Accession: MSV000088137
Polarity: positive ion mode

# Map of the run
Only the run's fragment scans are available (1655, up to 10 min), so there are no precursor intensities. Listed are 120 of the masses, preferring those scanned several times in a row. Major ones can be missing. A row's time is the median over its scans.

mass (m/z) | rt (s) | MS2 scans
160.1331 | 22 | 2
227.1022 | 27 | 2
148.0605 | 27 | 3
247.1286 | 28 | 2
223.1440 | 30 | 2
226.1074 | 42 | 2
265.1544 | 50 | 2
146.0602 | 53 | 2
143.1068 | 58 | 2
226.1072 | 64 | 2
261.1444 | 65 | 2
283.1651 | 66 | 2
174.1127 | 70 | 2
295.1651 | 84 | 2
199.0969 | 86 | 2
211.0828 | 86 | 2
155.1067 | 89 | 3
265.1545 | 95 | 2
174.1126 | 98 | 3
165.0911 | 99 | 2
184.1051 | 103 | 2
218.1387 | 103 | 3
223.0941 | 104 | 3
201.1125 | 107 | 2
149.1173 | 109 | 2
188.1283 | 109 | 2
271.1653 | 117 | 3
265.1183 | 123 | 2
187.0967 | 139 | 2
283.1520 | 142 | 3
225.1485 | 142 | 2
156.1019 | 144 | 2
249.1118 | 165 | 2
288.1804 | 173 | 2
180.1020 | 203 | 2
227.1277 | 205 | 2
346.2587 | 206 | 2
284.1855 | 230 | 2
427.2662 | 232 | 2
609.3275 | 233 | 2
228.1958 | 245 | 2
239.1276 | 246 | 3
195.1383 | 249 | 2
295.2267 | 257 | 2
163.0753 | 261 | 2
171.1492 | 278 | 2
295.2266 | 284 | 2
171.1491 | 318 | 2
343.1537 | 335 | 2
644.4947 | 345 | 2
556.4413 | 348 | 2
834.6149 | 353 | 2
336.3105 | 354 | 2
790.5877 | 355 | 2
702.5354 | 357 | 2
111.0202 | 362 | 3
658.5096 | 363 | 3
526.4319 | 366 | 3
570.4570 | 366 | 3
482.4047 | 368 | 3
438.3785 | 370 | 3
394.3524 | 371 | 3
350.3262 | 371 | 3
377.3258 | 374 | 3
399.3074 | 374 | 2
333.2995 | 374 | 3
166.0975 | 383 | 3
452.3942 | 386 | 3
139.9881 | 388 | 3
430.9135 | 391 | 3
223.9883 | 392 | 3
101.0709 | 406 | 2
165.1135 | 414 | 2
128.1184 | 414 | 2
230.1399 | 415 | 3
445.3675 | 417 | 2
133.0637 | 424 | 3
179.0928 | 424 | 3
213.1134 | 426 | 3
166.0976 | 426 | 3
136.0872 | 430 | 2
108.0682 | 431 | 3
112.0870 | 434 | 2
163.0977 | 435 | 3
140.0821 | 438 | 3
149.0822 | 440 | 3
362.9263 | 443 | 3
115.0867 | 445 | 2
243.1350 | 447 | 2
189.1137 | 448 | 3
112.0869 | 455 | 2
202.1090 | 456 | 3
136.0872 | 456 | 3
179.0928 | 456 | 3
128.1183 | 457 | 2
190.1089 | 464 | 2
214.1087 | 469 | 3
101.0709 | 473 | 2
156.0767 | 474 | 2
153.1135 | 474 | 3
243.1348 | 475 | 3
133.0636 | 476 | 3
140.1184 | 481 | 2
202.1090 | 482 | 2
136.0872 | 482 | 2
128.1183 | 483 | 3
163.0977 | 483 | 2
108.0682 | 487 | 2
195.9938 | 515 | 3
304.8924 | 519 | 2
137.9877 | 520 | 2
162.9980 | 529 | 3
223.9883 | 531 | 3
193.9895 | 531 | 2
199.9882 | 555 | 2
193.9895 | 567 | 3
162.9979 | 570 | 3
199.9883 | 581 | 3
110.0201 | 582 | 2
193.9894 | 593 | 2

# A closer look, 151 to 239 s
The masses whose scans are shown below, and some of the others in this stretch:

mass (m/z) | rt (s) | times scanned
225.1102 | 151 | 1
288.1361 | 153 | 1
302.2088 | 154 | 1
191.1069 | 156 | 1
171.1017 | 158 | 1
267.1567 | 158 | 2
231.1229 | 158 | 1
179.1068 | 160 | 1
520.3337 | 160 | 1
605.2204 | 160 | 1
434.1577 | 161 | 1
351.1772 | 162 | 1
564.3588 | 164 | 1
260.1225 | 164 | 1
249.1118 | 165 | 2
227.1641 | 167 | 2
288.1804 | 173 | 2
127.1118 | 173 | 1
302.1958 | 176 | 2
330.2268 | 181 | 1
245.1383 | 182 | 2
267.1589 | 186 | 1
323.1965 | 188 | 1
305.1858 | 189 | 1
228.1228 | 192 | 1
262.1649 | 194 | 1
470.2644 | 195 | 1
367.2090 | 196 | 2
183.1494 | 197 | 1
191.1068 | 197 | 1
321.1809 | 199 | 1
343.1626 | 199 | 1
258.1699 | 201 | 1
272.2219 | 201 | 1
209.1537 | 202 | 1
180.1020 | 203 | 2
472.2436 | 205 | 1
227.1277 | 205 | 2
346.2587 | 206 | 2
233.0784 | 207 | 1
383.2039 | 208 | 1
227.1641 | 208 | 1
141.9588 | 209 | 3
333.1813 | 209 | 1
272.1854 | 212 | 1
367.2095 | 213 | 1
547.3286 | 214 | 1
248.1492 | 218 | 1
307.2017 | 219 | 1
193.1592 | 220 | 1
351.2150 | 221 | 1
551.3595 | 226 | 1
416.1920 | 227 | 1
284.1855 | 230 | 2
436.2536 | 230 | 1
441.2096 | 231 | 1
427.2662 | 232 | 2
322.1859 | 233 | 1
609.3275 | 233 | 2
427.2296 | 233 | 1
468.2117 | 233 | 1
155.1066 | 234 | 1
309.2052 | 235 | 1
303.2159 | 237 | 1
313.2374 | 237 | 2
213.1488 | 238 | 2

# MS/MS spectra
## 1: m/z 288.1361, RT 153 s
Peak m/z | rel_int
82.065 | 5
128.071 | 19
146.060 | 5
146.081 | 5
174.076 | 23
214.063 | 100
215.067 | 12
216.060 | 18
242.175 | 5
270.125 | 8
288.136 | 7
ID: Low-mass fragments fit 128.071 C6H10NO2+. Tentative formulas, best first: C13H23NO4P+, score 0.10. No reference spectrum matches.

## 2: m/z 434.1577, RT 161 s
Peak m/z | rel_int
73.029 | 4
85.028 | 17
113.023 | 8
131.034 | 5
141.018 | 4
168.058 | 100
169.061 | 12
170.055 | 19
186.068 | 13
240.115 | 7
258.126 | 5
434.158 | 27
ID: Tentative composition C19H29ClNO8+. (p = 0.70).
Peaks:
434.158 = C19H29ClNO8+ (precursor)
258.126 = C13H21ClNO2+
240.115 = C13H19ClNO+
186.068 = C9H13ClNO+
168.058 = C9H11ClN+
141.018 = C6H5O4+
131.034 = C5H7O4+
113.023 = C5H5O3+
85.028 = C4H5O2+
73.029 = C3H5O2+

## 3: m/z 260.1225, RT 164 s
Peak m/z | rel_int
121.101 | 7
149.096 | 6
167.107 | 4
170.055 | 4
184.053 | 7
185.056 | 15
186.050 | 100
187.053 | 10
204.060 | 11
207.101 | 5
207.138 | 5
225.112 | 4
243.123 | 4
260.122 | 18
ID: Tentative composition C13H21ClNO2+. What was isolated is the M+2 isotope of that ion.

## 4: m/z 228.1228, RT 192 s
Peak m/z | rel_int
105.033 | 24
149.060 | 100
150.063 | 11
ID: [M+NH4]+ of C11H14O4, probably 2-(2-Hydroxyethoxy)ethyl benzoate, O=C(OCCOCCO)c1ccccc1. (p = 0.82). Class: Benzene and substituted derivatives.
Peaks:
149.060 = C9H9O2+
105.033 = C7H5O+ benzoyl
Ranked candidates for C11H14O4 [M+NH4]+:
2-(2-Hydroxyethoxy)ethyl benzoate, O=C(OCCOCCO)c1ccccc1: 82%
none of these: 18%

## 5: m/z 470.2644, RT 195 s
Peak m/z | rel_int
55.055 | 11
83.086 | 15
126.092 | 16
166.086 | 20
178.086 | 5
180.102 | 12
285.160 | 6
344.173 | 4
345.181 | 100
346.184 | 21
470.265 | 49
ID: Tentative composition C26H36N3O5+. May be an in-source fragment. (p = 0.82).
Peaks:
470.265 = C26H36N3O5+ (precursor)
345.181 = C19H25N2O4+
285.160 = C17H21N2O2+
180.102 = C10H14NO2+
178.086 = C10H12NO2+
166.086 = C9H12NO2+
126.092 = C7H12NO+
83.086 = C6H11+
55.055 = C4H7+

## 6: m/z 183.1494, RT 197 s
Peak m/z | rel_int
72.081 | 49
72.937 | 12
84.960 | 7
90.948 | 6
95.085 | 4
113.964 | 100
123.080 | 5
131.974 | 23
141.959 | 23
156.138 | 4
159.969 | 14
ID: C10H19N2O+; most likely C10H18N2O as [M+H]+. No structure assigned. Some main peaks are unassigned, so the spectrum may be mixed.

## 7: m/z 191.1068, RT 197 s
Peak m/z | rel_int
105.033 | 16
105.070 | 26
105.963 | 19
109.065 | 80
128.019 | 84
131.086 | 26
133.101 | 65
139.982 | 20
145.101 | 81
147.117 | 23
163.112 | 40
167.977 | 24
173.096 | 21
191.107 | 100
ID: The ion is C12H15O2+. (p = 1.00).
Peaks:
191.107 = C12H15O2+ (precursor)
173.096 = C12H13O+ loss of H2O
163.112 = C11H15O+ loss of CO
147.117 = C11H15+ loss of CO2
145.101 = C11H13+ loss of CH2O2
133.101 = C10H13+ loss of C2H2O2
131.086 = C10H11+ loss of C2H4O2
109.065 = C7H9O+ loss of C5H6O
105.070 = C8H9+ loss of C4H6O2
105.033 = C7H5O+ loss of C5H10O

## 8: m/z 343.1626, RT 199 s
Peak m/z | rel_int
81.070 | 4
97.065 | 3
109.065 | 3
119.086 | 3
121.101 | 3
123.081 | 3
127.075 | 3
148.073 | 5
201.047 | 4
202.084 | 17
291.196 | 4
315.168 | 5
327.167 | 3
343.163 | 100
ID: Tentative composition C17H24N2NaO4+. (p = 0.64).
Peaks:
343.163 = C17H24N2NaO4+ (precursor)
315.168 = C16H24N2NaO3+ loss of CO
202.084 = C10H13NNaO2+
148.073 = C7H11NNaO+
127.075 = C7H11O2+
123.081 = C8H11O+
121.101 = C9H13+
119.086 = C9H11+
109.065 = C7H9O+
97.065 = C6H9O+
81.070 = C6H9+
Ranked candidates for C17H24N2O4 [M+Na]+:
COc1ccc(CCNC(=O)C(=O)N2CCCCC2)cc1OC: 20%
N'-cyclopentyl-N-[2-(3,4-dimethoxyphenyl)ethyl]oxamide, COc1ccc(CCNC(=O)C(=O)NC2CCCC2)cc1OC: 4%
none of these: 76%

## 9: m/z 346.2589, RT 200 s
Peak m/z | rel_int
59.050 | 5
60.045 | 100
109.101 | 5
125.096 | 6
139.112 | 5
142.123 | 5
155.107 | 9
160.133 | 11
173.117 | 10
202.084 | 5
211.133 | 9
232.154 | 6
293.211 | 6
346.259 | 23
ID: Tentative composition C18H36NO5+. This scan alone may not settle the call. (p = 0.81).
Peaks:
346.259 = C18H36NO5+ (precursor)
293.211 = C18H29O3+ loss of 2 H2O + NH3
232.154 = C11H22NO4+
173.117 = C9H17O3+
160.133 = C8H18NO2+
155.107 = C9H15O2+
142.123 = C8H16NO+
139.112 = C9H15O+
125.096 = C8H13O+
109.101 = C8H13+
60.045 = C2H6NO+
59.050 = C3H7O+

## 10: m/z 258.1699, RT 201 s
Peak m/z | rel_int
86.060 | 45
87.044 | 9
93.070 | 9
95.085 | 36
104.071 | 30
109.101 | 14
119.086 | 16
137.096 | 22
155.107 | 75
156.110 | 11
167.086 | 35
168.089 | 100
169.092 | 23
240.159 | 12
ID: C13H24NO4+; most likely C13H23NO4 as [M+H]+. No structure assigned. (p = 0.84).
Peaks:
240.159 = C13H22NO3+ loss of H2O
155.107 = C9H15O2+
137.096 = C9H13O+
119.086 = C9H11+
109.101 = C8H13+
104.071 = C4H10NO2+
95.085 = C7H11+
93.070 = C7H9+
87.044 = C4H7O2+
86.060 = C4H8NO+

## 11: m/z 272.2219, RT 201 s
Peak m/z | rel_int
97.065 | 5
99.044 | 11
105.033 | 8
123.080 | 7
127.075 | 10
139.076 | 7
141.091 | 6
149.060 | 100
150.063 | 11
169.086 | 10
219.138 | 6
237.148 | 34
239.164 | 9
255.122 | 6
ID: Tentative composition C15H30NO3+.

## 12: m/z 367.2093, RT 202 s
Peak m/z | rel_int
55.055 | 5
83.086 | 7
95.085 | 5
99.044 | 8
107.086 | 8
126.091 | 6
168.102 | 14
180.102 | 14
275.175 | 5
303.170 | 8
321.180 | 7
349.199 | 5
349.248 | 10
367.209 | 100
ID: Tentative composition C18H32NaO6+. This scan alone may not settle the call.

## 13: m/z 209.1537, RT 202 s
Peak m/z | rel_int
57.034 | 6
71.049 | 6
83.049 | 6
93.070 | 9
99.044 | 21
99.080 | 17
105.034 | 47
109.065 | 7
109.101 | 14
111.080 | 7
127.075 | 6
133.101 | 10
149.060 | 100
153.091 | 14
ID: C13H21O2+; most likely C13H20O2 as [M+H]+. No structure assigned. (p = 0.89).
Peaks:
153.091 = C9H13O2+ loss of C4H8
133.101 = C10H13+ loss of C3H8O2
127.075 = C7H11O2+ loss of C6H10
111.080 = C7H11O+ loss of C6H10O
109.101 = C8H13+
109.065 = C7H9O+
105.034 = C7H5O+
99.080 = C6H11O+
99.044 = C5H7O2+
93.070 = C7H9+
83.049 = C5H7O+
71.049 = C4H7O+
57.034 = C3H5O+

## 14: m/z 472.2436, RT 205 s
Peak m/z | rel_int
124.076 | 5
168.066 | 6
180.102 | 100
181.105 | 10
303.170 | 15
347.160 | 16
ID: Tentative composition C25H34N3O6+. This scan alone may not settle the call. (p = 0.70).
Peaks:
347.160 = C18H23N2O5+
303.170 = C17H23N2O3+
180.102 = C10H14NO2+
168.066 = C8H10NO3+
124.076 = C7H10NO+

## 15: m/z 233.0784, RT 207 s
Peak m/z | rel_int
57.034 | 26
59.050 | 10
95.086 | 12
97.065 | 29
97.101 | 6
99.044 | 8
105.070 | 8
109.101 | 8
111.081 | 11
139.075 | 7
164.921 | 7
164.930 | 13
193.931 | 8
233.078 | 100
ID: [M+Na]+ of C11H14O4; best candidate, uncertain: Dimethyl carbate, COC(=O)C1C2C=CC(C2)C1C(=O)OC. This scan alone may not settle the call. (p = 0.53).
Peaks:
233.078 = C11H14NaO4+ (precursor)
139.075 = C8H11O2+ loss of C3H3NaO2
111.081 = C7H11O+
109.101 = C8H13+
105.070 = C8H9+
99.044 = C5H7O2+
97.101 = C7H13+
97.065 = C6H9O+
95.086 = C7H11+
59.050 = C3H7O+
57.034 = C3H5O+
Ranked candidates for C11H14O4 [M+Na]+:
Dimethyl carbate, COC(=O)C1C2C=CC(C2)C1C(=O)OC: 53%
none of these: 47%

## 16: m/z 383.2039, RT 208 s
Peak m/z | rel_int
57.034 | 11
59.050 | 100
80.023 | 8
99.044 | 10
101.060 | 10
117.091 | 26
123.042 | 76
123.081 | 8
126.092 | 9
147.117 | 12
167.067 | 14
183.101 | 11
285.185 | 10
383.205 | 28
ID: C18H32NaO7+; most likely C18H32O7 as [M+Na]+. No structure assigned. Another ion of the same compound would help confirm this. (p = 0.74).
Peaks:
383.205 = C18H32NaO7+ (precursor)
183.101 = C10H15O3+
167.067 = C7H12NaO3+
147.117 = C11H15+
123.081 = C8H11O+
123.042 = C5H8NaO2+
117.091 = C6H13O2+
101.060 = C5H9O2+
99.044 = C5H7O2+
59.050 = C3H7O+
57.034 = C3H5O+

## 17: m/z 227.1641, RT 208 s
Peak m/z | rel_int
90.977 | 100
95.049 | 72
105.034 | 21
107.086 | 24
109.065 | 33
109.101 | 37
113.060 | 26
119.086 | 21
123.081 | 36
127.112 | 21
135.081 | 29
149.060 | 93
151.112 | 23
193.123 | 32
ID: C13H23O3+; most likely C13H22O3 as [M+H]+. No structure assigned. (p = 0.88).
Peaks:
193.123 = C12H17O2+
151.112 = C10H15O+ loss of C3H8O2
127.112 = C8H15O+
123.081 = C8H11O+
119.086 = C9H11+
113.060 = C6H9O2+
109.101 = C8H13+
109.065 = C7H9O+
107.086 = C8H11+
105.034 = C7H5O+
95.049 = C6H7O+

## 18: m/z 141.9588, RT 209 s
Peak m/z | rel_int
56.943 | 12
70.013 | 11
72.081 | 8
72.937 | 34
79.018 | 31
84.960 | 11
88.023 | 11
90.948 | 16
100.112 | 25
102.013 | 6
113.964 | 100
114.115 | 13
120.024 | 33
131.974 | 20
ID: Reads as iron adduct ion (FeC3H4NO2+). (p = 0.97)

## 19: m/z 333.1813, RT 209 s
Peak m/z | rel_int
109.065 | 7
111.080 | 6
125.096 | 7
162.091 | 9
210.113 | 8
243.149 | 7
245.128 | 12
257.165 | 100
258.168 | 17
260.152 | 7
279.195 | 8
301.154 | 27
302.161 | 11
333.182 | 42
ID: C18H25N2O4+; most likely C18H24N2O4 as [M+H]+. No structure assigned. This scan alone may not settle the call. (p = 0.89).
Peaks:
333.182 = C18H25N2O4+ (precursor)
301.154 = C17H21N2O3+ loss of CH4O
257.165 = C16H21N2O+ loss of C2H4O3
245.128 = C14H17N2O2+ loss of C4H8O2
243.149 = C15H19N2O+ loss of C3H6O3
210.113 = C11H16NO3+
162.091 = C10H12NO+
125.096 = C8H13O+
111.080 = C7H11O+
109.065 = C7H9O+

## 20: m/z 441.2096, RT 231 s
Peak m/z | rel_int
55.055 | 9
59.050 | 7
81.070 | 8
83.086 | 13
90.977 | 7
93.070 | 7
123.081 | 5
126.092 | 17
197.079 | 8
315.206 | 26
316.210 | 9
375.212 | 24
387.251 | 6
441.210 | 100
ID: Tentative composition C20H34NaO9+. This scan alone may not settle the call.

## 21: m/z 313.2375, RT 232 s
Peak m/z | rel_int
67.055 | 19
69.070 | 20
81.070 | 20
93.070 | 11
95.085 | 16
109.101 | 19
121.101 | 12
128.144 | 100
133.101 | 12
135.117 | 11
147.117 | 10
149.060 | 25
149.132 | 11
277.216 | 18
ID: C18H33O4+; most likely C18H32O4 as [M+H]+. No structure assigned. (p = 0.77).
Peaks:
277.216 = C18H29O2+ loss of 2 H2O
149.132 = C11H17+
149.060 = C9H9O2+
147.117 = C11H15+
135.117 = C10H15+
133.101 = C10H13+
121.101 = C9H13+
109.101 = C8H13+
95.085 = C7H11+
93.070 = C7H9+
81.070 = C6H9+
69.070 = C5H9+
67.055 = C5H7+

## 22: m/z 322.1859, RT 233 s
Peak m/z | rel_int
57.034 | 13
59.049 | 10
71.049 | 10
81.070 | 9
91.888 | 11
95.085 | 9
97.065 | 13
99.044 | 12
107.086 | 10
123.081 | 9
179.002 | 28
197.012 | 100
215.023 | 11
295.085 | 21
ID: Tentative composition C14H28NO7+. This scan alone may not settle the call. Some main peaks are unassigned, so the spectrum may be mixed.

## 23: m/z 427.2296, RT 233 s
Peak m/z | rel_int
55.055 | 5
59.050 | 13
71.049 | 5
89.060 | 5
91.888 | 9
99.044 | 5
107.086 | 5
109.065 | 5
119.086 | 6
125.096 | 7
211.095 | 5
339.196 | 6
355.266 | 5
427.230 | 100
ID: Low-mass fragments fit 125.096 C8H13O+, 119.086 C9H11+, 109.065 C7H9O+, 107.086 C8H11+, 99.044 C5H7O2+, 89.060 C4H9O2+, 71.049 C4H7O+, 59.050 C3H7O+, 55.055 C4H7+. No confident formula. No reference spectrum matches.

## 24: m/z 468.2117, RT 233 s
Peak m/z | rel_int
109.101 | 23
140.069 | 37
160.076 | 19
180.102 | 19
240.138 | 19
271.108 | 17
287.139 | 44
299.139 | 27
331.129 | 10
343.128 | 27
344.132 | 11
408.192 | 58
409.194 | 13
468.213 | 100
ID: The ion is C25H30N3O6+. This scan alone may not settle the call. (p = 0.92).
Peaks:
468.213 = C25H30N3O6+ (precursor)
408.192 = C23H26N3O4+ loss of C2H4O2
343.128 = C18H19N2O5+
331.129 = C17H19N2O5+
299.139 = C17H19N2O3+
287.139 = C16H19N2O3+
271.108 = C15H15N2O3+
240.138 = C16H18NO+
180.102 = C10H14NO2+
160.076 = C10H10NO+
109.101 = C8H13+

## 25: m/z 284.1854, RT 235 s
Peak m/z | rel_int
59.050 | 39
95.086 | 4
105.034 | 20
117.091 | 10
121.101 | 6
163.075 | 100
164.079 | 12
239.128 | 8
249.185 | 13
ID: Tentative composition C15H26NO4+. Some main peaks are unassigned, so the spectrum may be mixed.

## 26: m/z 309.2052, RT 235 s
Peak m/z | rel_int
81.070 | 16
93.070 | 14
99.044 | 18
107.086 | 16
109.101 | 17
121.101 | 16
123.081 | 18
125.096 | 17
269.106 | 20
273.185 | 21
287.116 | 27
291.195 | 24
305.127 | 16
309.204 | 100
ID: Neutral losses: H2O to 291.195, 2 H2O to 273.185. Low-mass fragments fit 125.096 C8H13O+, 123.081 C8H11O+, 121.101 C9H13+, 109.101 C8H13+, 107.086 C8H11+, 99.044 C5H7O2+, 93.070 C7H9+, 81.070 C6H9+. No confident formula. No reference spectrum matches.

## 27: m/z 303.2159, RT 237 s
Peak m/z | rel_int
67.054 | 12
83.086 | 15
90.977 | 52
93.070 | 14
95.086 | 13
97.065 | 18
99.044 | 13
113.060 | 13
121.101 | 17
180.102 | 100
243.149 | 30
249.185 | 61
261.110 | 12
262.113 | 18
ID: Tentative composition C16H31O5+. (p = 0.67).
Peaks:
249.185 = C16H25O2+ loss of 3 H2O
121.101 = C9H13+
113.060 = C6H9O2+
99.044 = C5H7O2+
97.065 = C6H9O+
95.086 = C7H11+
93.070 = C7H9+
83.086 = C6H11+
67.054 = C5H7+

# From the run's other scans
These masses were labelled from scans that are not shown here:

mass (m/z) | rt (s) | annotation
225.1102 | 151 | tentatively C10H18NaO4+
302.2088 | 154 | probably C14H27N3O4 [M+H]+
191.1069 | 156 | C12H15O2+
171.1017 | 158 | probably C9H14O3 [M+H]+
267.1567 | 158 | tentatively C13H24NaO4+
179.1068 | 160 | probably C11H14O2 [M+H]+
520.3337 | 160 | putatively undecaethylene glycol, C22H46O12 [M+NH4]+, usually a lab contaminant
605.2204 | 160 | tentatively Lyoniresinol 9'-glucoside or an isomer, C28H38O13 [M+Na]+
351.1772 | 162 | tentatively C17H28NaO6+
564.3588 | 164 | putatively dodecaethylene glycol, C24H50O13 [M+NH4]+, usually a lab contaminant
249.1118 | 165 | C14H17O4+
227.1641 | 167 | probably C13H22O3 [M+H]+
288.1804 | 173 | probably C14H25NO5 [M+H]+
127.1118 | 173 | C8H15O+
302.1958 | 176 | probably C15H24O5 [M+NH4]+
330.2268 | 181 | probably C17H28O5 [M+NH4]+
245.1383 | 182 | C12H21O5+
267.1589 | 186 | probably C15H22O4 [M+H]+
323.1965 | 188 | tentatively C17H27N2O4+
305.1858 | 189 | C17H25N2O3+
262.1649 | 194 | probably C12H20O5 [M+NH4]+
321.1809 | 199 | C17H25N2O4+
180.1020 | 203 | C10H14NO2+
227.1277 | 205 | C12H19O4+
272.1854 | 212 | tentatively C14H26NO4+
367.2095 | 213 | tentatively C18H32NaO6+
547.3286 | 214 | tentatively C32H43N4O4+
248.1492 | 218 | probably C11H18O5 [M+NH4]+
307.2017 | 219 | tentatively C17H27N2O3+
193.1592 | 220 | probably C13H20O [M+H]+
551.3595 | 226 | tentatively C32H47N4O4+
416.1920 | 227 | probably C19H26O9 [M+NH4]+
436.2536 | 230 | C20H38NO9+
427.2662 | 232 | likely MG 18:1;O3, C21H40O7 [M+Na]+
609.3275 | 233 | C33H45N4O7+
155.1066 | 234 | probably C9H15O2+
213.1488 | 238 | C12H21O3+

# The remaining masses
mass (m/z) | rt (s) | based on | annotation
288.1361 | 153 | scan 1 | unassigned
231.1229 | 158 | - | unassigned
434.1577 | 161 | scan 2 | tentatively C19H29ClNO8+
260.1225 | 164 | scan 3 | perhaps an isotope peak of C13H21ClNO2+
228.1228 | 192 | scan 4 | likely 2-(2-Hydroxyethoxy)ethyl benzoate, C11H14O4 [M+NH4]+, usually a lab contaminant
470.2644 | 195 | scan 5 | tentatively C26H36N3O5+
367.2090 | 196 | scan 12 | tentatively C18H32NaO6+
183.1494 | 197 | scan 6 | probably C10H18N2O [M+H]+ (the spectrum may be mixed)
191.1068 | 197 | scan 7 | C12H15O2+
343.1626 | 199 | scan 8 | tentatively C17H24N2NaO4+
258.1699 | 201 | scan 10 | probably C13H23NO4 [M+H]+
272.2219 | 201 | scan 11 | tentatively C15H30NO3+
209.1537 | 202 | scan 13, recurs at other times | probably C13H20O2 [M+H]+ (perhaps background, or a peak's tail)
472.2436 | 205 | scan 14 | tentatively C25H34N3O6+
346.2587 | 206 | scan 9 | tentatively C18H36NO5+
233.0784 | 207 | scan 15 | tentatively Dimethyl carbate, C11H14O4 [M+Na]+
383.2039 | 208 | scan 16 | probably C18H32O7 [M+Na]+
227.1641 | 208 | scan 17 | probably C13H22O3 [M+H]+
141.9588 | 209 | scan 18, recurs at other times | probably an iron adduct ion (perhaps background, or a peak's tail)
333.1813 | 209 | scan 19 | probably C18H24N2O4 [M+H]+
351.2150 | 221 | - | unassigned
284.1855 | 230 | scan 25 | tentatively C15H26NO4+ (the spectrum may be mixed)
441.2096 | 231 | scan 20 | tentatively C20H34NaO9+
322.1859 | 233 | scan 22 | tentatively C14H28NO7+ (the spectrum may be mixed)
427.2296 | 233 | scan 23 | unassigned
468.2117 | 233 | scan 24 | probably C25H30N3O6+
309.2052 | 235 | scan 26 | unassigned
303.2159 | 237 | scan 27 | tentatively C16H31O5+
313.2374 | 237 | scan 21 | probably C18H32O4 [M+H]+